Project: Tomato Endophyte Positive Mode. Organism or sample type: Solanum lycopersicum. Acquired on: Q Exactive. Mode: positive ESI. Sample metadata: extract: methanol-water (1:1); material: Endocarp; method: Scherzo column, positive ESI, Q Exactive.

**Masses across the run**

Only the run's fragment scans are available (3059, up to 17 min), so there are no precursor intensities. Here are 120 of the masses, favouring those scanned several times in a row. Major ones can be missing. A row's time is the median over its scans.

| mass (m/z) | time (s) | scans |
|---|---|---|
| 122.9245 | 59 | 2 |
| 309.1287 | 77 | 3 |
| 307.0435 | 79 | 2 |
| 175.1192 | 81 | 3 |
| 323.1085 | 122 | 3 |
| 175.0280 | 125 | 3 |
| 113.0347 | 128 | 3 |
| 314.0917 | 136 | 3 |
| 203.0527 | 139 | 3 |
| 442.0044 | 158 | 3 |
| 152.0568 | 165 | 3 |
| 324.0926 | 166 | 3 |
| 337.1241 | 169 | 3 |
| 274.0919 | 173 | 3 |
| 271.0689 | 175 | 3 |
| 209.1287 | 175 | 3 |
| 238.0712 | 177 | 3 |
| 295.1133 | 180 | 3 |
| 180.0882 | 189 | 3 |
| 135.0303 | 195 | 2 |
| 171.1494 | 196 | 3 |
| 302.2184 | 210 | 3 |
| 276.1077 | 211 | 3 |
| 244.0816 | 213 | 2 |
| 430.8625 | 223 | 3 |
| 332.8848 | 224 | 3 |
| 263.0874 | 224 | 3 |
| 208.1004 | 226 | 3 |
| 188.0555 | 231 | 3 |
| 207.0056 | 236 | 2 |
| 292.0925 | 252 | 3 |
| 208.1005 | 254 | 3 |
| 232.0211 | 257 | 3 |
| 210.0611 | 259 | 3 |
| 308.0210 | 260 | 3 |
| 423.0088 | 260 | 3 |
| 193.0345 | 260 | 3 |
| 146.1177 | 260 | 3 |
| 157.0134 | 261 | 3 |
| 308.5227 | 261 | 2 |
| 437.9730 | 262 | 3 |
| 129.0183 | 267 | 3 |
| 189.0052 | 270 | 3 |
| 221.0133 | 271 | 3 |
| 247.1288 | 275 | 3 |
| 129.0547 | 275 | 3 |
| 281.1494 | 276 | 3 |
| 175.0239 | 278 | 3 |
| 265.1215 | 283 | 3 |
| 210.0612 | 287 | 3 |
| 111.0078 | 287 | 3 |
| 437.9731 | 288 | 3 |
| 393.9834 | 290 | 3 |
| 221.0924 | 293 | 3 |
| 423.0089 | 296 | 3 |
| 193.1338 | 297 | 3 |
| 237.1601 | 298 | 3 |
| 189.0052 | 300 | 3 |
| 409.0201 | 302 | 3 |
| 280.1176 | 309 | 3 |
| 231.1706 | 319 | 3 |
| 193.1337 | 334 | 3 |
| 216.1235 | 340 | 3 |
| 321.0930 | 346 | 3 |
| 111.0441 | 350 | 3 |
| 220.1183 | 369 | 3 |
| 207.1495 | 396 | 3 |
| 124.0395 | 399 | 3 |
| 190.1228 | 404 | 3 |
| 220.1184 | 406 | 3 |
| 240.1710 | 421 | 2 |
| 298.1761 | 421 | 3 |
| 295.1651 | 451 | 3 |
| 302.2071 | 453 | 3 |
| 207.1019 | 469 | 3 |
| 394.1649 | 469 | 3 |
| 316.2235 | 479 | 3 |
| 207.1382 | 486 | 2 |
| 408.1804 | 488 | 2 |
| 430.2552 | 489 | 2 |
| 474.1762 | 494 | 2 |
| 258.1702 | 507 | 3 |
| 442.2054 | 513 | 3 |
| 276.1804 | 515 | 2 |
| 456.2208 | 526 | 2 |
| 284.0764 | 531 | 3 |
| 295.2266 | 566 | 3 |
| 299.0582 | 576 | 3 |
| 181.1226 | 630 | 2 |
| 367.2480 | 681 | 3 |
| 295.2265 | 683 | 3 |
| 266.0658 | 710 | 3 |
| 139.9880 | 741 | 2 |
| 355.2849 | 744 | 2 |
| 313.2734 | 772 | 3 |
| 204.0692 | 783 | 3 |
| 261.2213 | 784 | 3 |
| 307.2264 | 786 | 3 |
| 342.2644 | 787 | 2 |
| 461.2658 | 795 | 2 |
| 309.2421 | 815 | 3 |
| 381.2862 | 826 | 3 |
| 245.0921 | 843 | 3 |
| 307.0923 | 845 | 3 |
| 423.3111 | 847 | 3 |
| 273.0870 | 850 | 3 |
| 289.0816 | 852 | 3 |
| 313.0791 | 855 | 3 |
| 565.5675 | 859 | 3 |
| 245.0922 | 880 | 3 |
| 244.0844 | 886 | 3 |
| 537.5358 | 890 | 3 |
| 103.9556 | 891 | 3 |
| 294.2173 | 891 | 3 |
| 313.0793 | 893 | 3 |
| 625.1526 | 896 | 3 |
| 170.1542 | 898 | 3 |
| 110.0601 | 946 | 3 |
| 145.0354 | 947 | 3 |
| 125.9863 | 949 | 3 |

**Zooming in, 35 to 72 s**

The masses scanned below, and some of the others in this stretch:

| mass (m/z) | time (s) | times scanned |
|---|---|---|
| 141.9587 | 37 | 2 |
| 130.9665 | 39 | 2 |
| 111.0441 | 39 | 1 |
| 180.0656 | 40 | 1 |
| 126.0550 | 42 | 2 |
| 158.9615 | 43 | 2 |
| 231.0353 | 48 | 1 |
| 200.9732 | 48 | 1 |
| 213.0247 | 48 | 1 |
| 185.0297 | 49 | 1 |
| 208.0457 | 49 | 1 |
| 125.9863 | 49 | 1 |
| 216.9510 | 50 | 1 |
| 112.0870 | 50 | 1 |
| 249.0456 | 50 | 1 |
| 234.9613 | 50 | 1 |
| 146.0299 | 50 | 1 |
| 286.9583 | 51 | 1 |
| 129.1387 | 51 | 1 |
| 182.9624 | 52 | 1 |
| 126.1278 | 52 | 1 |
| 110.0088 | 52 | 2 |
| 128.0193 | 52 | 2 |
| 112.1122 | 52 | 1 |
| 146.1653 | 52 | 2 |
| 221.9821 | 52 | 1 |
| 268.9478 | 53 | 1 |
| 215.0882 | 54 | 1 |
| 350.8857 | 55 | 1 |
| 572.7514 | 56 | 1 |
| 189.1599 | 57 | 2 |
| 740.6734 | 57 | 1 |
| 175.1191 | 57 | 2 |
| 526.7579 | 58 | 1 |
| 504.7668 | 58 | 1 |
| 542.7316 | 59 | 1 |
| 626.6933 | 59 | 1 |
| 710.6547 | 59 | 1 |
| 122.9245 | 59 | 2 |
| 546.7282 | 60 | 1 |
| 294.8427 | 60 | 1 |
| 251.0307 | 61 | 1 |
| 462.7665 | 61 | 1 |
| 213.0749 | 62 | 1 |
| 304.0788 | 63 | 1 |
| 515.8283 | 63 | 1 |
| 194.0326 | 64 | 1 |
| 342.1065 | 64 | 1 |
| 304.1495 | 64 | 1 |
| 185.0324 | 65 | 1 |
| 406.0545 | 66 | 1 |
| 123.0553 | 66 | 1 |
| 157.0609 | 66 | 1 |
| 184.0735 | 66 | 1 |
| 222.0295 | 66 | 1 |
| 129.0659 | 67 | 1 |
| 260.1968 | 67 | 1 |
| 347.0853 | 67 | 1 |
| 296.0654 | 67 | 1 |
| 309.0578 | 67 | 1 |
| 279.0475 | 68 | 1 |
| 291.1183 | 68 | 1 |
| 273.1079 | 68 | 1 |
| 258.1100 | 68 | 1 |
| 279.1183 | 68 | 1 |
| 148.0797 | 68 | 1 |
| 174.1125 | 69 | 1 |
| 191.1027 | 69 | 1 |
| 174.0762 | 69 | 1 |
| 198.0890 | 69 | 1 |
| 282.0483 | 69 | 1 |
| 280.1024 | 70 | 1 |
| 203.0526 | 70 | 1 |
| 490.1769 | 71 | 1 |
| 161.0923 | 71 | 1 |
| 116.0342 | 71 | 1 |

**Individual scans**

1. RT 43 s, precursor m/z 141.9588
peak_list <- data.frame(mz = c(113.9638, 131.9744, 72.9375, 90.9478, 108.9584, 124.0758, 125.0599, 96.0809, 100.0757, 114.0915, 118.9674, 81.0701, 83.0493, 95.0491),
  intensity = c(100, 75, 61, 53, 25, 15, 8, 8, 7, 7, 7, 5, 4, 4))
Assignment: Likely inorganic or metal-containing ion. (p = 0.80)

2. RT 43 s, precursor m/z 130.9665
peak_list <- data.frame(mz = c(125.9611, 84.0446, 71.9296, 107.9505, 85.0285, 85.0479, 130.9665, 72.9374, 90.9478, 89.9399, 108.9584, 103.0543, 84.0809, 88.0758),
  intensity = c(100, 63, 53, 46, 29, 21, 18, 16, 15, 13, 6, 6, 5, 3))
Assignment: Probably not a sample metabolite as such: iron adduct ion, FeC2H5NO2+. (p = 0.97)

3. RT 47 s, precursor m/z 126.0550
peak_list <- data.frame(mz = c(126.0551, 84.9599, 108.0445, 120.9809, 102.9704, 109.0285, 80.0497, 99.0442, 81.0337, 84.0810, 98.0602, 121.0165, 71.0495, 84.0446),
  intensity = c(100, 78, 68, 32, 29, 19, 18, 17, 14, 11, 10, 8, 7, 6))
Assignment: Ion formula C6H8NO2+; adduct and structure open.

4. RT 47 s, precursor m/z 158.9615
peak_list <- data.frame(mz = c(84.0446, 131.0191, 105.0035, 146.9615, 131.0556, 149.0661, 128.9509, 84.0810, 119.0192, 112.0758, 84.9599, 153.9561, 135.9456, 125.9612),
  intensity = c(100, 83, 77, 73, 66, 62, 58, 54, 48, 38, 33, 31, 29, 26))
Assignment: Likely salt cluster ion. A better scan would help confirm this. (p = 0.78)

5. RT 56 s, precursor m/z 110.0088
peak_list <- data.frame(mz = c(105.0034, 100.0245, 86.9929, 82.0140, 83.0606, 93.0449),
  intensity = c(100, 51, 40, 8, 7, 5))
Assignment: Probably not a sample metabolite as such: magnesium adduct ion, MgC3H4NO2+. (p = 0.96)

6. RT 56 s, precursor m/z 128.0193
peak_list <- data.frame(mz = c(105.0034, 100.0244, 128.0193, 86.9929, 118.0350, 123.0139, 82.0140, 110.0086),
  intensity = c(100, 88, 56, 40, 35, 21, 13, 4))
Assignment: Probably not a sample metabolite as such: magnesium adduct ion, MgC3H6NO3+. (p = 0.73)

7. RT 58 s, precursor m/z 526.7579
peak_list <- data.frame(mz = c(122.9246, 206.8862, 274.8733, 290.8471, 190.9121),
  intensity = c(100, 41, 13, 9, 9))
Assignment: Likely inorganic or metal-containing ion. (p = 0.80)

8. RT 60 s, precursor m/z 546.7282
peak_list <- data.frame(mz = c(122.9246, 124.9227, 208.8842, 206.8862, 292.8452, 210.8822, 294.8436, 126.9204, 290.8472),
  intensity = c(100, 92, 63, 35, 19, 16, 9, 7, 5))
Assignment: Likely inorganic or metal-containing ion. (p = 0.80)

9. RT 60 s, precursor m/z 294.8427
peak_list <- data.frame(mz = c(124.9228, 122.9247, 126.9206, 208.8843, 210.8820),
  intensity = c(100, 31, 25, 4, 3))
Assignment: Likely inorganic or metal-containing ion. (p = 0.80)

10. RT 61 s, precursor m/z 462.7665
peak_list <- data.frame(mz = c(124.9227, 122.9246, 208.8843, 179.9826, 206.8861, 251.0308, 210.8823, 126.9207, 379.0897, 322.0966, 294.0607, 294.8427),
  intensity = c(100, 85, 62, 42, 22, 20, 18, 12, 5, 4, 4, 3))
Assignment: Likely inorganic or metal-containing ion. (p = 0.80)

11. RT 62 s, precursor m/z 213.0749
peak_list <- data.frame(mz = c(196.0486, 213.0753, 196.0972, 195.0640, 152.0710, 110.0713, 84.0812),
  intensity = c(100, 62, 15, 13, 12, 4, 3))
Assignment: Likely formula C9H10N4O ([M+Na]+, ion C9H10N4NaO+). A better scan would help confirm this. (p = 0.74)

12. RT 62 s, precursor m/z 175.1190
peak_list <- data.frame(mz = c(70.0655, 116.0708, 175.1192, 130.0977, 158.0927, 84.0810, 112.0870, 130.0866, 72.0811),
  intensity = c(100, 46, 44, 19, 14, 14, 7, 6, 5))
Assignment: Likely Arginine, NC(N)=NCCCC(N)C(=O)O (C6H14N4O2, [M+H]+). (p = 0.84). Class: Carboxylic acids and derivatives.
Candidates for C6H14N4O2 [M+H]+, with the chance of each:
Arginine, NC(N)=NCCCC(N)C(=O)O 84%
none of these 16%

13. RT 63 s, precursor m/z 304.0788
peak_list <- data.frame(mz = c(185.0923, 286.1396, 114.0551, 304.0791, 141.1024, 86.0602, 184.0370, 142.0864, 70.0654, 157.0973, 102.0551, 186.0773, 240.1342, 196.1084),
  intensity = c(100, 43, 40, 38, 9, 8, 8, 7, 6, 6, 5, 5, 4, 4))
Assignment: Best ion formula, uncertain: C10H19KNO7+. This ion alone may not settle the call.

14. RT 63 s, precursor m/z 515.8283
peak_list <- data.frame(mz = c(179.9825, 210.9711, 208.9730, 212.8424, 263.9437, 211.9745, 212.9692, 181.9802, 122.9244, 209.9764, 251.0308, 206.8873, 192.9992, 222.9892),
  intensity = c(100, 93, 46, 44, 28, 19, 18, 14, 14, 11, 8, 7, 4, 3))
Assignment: Likely inorganic or metal-containing ion. (p = 0.80)

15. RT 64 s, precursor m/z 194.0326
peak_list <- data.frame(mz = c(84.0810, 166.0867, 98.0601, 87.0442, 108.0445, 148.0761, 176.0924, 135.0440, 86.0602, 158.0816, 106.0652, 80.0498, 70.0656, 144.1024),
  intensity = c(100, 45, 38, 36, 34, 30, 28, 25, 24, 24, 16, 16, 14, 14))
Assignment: Best ion formula, uncertain: C6H9KN3O2+. This ion alone may not settle the call.

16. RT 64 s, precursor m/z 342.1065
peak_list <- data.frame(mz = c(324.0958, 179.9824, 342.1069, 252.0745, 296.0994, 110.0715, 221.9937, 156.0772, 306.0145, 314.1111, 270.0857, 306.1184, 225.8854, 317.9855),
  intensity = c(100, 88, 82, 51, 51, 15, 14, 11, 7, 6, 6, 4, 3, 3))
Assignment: [M+K]+ of C12H21N3O6; best candidate, uncertain: Nicotianamine, NC(CCNC(CCN1CCC1C(=O)O)C(=O)O)C(=O)O. This ion alone may not settle the call. (p = 0.69)

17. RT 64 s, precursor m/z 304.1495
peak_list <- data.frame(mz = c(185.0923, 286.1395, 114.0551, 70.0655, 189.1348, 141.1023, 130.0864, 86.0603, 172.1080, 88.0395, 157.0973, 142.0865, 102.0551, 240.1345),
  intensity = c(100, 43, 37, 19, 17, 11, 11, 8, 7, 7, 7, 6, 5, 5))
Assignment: Elutes with scan 16, and the two masses fit one molecule, C12H21N3O6, as [M+K]+ there and [M+H]+ here. Assigned product ions: 286.1395 C12H20N3O5+, 185.0923 C8H13N2O3+, 141.1023 C7H13N2O+, 130.0864 C6H12NO2+, 114.0551 C5H8NO2+, 70.0655 C4H8N+. Likely Nicotianamine, NC(CCNC(CCN1CCC1C(=O)O)C(=O)O)C(=O)O (C12H21N3O6, [M+H]+). (p = 0.74). Class: Carboxylic acids and derivatives.
Candidates for C12H21N3O6 [M+H]+, with the chance of each:
Nicotianamine, NC(CCNC(CCN1CCC1C(=O)O)C(=O)O)C(=O)O 74%
none of these 26%

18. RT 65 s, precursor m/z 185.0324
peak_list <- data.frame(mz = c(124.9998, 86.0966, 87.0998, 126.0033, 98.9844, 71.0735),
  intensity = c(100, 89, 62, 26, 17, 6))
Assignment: Best ion formula, uncertain: C5H10KN2O3+. This ion alone may not settle the call.

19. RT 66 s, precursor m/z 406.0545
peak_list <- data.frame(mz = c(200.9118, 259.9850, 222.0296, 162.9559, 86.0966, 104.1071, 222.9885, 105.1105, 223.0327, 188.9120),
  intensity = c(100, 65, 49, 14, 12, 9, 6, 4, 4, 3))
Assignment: By mass alone: 104.1071 C5H14NO+, 86.0966 C5H12N+.

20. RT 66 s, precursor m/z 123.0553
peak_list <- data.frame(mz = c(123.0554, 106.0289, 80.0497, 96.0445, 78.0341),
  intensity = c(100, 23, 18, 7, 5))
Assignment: Peaks explained: 106.0289 C6H4NO+, 80.0497 C5H6N+. Likely Nicotinamide, NC(=O)c1cccnc1 (C6H6N2O, [M+H]+). (p = 0.87). Class: Pyridines and derivatives.
Candidates for C6H6N2O [M+H]+, with the chance of each:
Nicotinamide, NC(=O)c1cccnc1 87%
none of these 13%

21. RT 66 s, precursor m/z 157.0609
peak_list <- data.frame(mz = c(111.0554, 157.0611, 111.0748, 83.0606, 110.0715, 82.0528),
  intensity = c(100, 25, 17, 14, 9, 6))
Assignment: Likely O=C(O)C(O)Cc1c[nH]cn1 (C6H8N2O3, [M+H]+). (p = 0.79). Class: Azoles.
Candidates for C6H8N2O3 [M+H]+, with the chance of each:
O=C(O)C(O)Cc1c[nH]cn1 79%
none of these 21%

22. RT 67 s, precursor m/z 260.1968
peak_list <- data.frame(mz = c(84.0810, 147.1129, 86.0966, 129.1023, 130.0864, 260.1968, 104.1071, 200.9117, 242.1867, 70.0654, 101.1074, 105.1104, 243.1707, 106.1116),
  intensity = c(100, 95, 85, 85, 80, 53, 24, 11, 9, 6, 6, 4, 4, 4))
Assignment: Likely formula C12H25N3O3 ([M+H]+, ion C12H26N3O3+). (p = 0.99). Class: Carboxylic acids and derivatives.
Candidates for C12H25N3O3 [M+H]+, with the chance of each:
isoleucyl-lysine, CCC(C)C(N)C(=O)NC(CCCCN)C(=O)O 20%
leucyllysine, CC(C)CC(N)C(=O)NC(CCCCN)C(=O)O 12%
none of these 68%

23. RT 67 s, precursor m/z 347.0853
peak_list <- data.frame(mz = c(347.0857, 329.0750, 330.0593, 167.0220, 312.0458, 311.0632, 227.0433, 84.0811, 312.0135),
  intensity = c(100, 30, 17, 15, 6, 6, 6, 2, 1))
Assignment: Tentatively NC(=O)CCC(NCC(=O)C(O)C(O)C(O)CO)C(=O)O or a related isomer (C11H20N2O8, [M+K]+). This ion alone may not settle the call. (p = 0.51)

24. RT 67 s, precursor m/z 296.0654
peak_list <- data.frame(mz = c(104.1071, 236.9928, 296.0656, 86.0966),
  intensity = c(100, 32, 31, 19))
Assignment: Likely Glycero-3-phosphocholine, C[N+](C)(C)CCOP(=O)([O-])OCC(O)CO (C8H20NO6P, [M+K]+). (p = 0.87).
Candidates for C8H20NO6P [M+K]+, with the chance of each:
Glycero-3-phosphocholine, C[N+](C)(C)CCOP(=O)([O-])OCC(O)CO 87%
none of these 13%

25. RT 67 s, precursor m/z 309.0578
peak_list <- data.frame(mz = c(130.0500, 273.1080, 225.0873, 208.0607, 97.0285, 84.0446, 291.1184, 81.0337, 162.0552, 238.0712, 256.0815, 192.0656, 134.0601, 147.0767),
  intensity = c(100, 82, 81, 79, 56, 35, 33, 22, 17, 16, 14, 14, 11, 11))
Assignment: By mass alone: 147.0767 C5H11N2O3+, 130.0500 C5H8NO3+, 97.0285 C5H5O2+, 84.0446 C4H6NO+, 81.0337 C5H5O+.

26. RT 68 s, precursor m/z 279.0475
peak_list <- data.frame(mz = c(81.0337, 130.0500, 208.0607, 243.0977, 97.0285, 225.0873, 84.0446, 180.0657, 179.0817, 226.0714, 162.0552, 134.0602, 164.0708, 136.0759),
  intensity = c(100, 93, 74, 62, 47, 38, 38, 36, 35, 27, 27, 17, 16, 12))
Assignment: Best ion formula, uncertain: C11H12NaO7+. This ion alone may not settle the call. Much of the strong signal is not assigned to this ion.

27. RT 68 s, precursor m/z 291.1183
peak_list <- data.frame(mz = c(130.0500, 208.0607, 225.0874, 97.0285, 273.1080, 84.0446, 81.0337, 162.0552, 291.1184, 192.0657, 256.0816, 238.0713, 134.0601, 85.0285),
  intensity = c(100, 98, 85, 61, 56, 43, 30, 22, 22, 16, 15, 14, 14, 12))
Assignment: Likely formula C11H18N2O7 ([M+H]+, ion C11H19N2O7+). (p = 0.75). Class: Carboxylic acids and derivatives.
Candidates, with the chance of each:
Chrysopine, NC(=O)CCC1NCC2(OCC(O)C(O)C2O)OC1=O as [M+H]+ 25%
NC(=O)CCC(NCC(=O)C(O)C(O)C(O)CO)C(=O)O as [M+H-H2O]+ 21%
none of these 54%

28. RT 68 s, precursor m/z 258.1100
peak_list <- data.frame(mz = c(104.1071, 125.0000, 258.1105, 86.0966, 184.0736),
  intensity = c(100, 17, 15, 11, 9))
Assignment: Elutes with scan 24, and the two masses fit one molecule, C8H20NO6P, as [M+K]+ there and [M+H]+ here. Going by this scan only: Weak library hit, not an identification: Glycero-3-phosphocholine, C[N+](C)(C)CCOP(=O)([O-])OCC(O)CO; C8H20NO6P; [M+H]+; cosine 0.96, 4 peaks. Tentative formulas, best first: C8H21NO6P+ 0.59; C10H21KNO4+ 0.11. By mass alone: 104.1071 C5H14NO+, 86.0966 C5H12N+.

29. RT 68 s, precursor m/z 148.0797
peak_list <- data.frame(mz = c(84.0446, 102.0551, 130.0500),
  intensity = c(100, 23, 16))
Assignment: Likely Glutamine, NC(=O)CCC(N)C(=O)O (C5H10N2O3, [M+H]+). The selected precursor is its M+1 isotope peak. (p = 0.85)

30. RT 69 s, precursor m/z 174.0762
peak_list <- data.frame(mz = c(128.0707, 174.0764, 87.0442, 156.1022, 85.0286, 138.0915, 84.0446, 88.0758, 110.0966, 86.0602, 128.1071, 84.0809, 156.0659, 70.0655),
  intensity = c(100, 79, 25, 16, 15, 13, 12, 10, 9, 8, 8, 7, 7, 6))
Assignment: Ion formula C7H12NO4+; adduct and structure open. (p = 1.00)

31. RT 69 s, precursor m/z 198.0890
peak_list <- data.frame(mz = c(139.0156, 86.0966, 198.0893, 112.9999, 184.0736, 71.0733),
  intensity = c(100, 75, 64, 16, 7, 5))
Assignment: Ion formula C6H17NO4P+; adduct and structure open. (p = 1.00)

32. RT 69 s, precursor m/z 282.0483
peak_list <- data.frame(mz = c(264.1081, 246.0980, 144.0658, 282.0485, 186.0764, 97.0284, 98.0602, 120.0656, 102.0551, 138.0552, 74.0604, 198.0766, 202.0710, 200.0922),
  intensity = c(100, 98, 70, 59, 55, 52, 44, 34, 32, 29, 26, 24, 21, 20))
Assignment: By mass alone: 144.0658 C6H10NO3+, 120.0656 C4H10NO3+, 102.0551 C4H8NO2+, 98.0602 C5H8NO+, 97.0284 C5H5O2+.

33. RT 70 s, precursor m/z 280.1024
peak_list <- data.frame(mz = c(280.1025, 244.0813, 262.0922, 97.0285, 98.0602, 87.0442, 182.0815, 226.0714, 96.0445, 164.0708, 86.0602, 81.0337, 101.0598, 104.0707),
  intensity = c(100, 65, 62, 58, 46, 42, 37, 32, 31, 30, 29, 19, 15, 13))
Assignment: Likely formula C10H17NO8 ([M+H]+, ion C10H18NO8+). (p = 0.80).
Candidates for C10H17NO8 [M+H]+, with the chance of each:
O=C(O)CCCNC(=O)C1OC(O)C(O)C(O)C1O (in silico) 12%
none of these 88%

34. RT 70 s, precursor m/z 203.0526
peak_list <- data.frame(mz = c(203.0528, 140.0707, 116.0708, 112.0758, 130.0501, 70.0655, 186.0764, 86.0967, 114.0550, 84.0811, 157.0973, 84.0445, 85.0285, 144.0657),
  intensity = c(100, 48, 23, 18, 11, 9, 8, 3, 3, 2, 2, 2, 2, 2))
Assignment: By mass alone: 130.0501 C5H8NO3+.

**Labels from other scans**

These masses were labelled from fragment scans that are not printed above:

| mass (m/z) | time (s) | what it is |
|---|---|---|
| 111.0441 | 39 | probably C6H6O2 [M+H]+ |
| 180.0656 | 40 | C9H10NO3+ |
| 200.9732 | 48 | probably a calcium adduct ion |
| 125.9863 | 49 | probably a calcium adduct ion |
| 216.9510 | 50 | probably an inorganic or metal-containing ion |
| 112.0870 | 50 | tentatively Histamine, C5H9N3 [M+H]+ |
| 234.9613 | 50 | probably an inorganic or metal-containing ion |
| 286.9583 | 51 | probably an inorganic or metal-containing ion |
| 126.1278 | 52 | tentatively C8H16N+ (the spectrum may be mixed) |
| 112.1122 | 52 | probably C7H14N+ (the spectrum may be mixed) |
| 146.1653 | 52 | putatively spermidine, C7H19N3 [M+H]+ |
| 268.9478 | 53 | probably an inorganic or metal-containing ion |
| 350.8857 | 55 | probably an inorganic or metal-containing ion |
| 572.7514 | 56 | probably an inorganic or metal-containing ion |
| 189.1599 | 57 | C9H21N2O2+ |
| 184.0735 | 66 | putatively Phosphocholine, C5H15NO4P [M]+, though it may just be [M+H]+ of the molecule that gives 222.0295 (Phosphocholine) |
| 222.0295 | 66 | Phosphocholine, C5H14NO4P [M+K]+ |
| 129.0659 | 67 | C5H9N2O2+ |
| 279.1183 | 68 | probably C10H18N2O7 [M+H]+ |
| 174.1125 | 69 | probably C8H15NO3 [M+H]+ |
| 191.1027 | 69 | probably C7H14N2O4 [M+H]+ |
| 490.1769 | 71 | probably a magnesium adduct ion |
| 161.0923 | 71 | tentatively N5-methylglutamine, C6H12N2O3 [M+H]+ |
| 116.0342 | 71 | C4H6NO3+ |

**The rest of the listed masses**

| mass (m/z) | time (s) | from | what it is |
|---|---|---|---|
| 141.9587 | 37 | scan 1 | probably an inorganic or metal-containing ion |
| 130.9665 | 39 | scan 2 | probably an iron adduct ion |
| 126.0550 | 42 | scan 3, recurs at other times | probably C6H8NO2+ (perhaps background, or a peak's tail) |
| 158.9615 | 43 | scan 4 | probably a salt cluster ion |
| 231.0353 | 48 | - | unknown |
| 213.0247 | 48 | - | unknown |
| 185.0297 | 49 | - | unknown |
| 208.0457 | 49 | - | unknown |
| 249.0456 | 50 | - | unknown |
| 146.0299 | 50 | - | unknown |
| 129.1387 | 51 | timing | probably [M+H-NH3]+ of the molecule that gives 146.1653 (putatively spermidine) |
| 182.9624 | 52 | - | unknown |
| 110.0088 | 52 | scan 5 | probably a magnesium adduct ion |
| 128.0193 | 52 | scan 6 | probably a magnesium adduct ion |
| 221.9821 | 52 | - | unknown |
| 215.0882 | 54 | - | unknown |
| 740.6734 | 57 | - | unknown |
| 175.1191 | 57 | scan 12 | likely Arginine, C6H14N4O2 [M+H]+ |
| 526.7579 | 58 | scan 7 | probably an inorganic or metal-containing ion |
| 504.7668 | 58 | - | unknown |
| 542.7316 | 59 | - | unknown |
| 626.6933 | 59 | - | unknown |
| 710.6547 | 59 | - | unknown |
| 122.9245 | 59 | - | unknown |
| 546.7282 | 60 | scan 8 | probably an inorganic or metal-containing ion |
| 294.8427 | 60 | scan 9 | probably an inorganic or metal-containing ion |
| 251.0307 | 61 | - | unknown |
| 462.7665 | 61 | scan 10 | probably an inorganic or metal-containing ion |
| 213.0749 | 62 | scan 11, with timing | probably C9H10N4O [M+Na]+, though it may just be [M+K]+ of the molecule that gives 175.1191 (likely Arginine) |
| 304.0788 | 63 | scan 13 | tentatively C10H19KNO7+ |
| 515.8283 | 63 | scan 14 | probably an inorganic or metal-containing ion |
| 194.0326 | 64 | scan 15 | tentatively C6H9KN3O2+ |
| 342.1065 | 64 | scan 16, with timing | probably [M+K]+ of the molecule that gives 304.1495 (likely Nicotianamine) |
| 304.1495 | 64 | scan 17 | likely Nicotianamine, C12H21N3O6 [M+H]+ |
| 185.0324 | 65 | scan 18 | tentatively C5H10KN2O3+ |
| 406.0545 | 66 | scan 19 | unknown |
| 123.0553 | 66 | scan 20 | likely Nicotinamide, C6H6N2O [M+H]+ |
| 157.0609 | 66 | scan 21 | likely O=C(O)C(O)Cc1c[nH]cn1, C6H8N2O3 [M+H]+ |
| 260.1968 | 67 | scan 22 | probably C12H25N3O3 [M+H]+ |
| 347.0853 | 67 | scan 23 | tentatively NC(=O)CCC(NCC(=O)C(O)C(O)C(O)CO)C(=O)O or an isomer, C11H20N2O8 [M+K]+ |
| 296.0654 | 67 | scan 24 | likely Glycero-3-phosphocholine, C8H20NO6P [M+K]+ |
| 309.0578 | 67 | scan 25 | unknown |
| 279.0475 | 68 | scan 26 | tentatively C11H12NaO7+ (the spectrum may be mixed) |
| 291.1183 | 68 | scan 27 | probably C11H18N2O7 [M+H]+ |
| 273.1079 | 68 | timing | probably [M+H-H2O]+ of the molecule that gives 291.1183 (C11H18N2O7) |
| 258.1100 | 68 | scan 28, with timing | probably [M+H]+ of the molecule that gives 296.0654 (likely Glycero-3-phosphocholine) |
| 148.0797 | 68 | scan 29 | perhaps an isotope peak of C5H11N2O3+ |
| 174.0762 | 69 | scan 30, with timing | probably [M+H-NH3]+ of the molecule that gives 191.1027 (C7H14N2O4) |
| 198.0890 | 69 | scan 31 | C6H17NO4P+ |
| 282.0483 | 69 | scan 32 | unknown |
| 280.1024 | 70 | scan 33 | probably C10H17NO8 [M+H]+ |
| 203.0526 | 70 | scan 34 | unknown |

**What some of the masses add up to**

- At 52 s, 2 masses probably come from one molecule, putatively spermidine (C7H19N3): 146.1653 [M+H]+ and 129.1387 [M+H-NH3]+.
- At 64 s, 2 masses probably come from one molecule, likely Nicotianamine (C12H21N3O6): 304.1495 [M+H]+ and 342.1065 [M+K]+.
- At 67 s, 2 masses probably come from one molecule, likely Glycero-3-phosphocholine (C8H20NO6P): 296.0654 [M+K]+ and 258.1100 [M+H]+.
- At 68 s, 2 masses probably come from one molecule, C11H18N2O7: 291.1183 [M+H]+ and 273.1079 [M+H-H2O]+.
- At 69 s, 2 masses probably come from one molecule, C7H14N2O4: 191.1027 [M+H]+ and 174.0762 [M+H-NH3]+.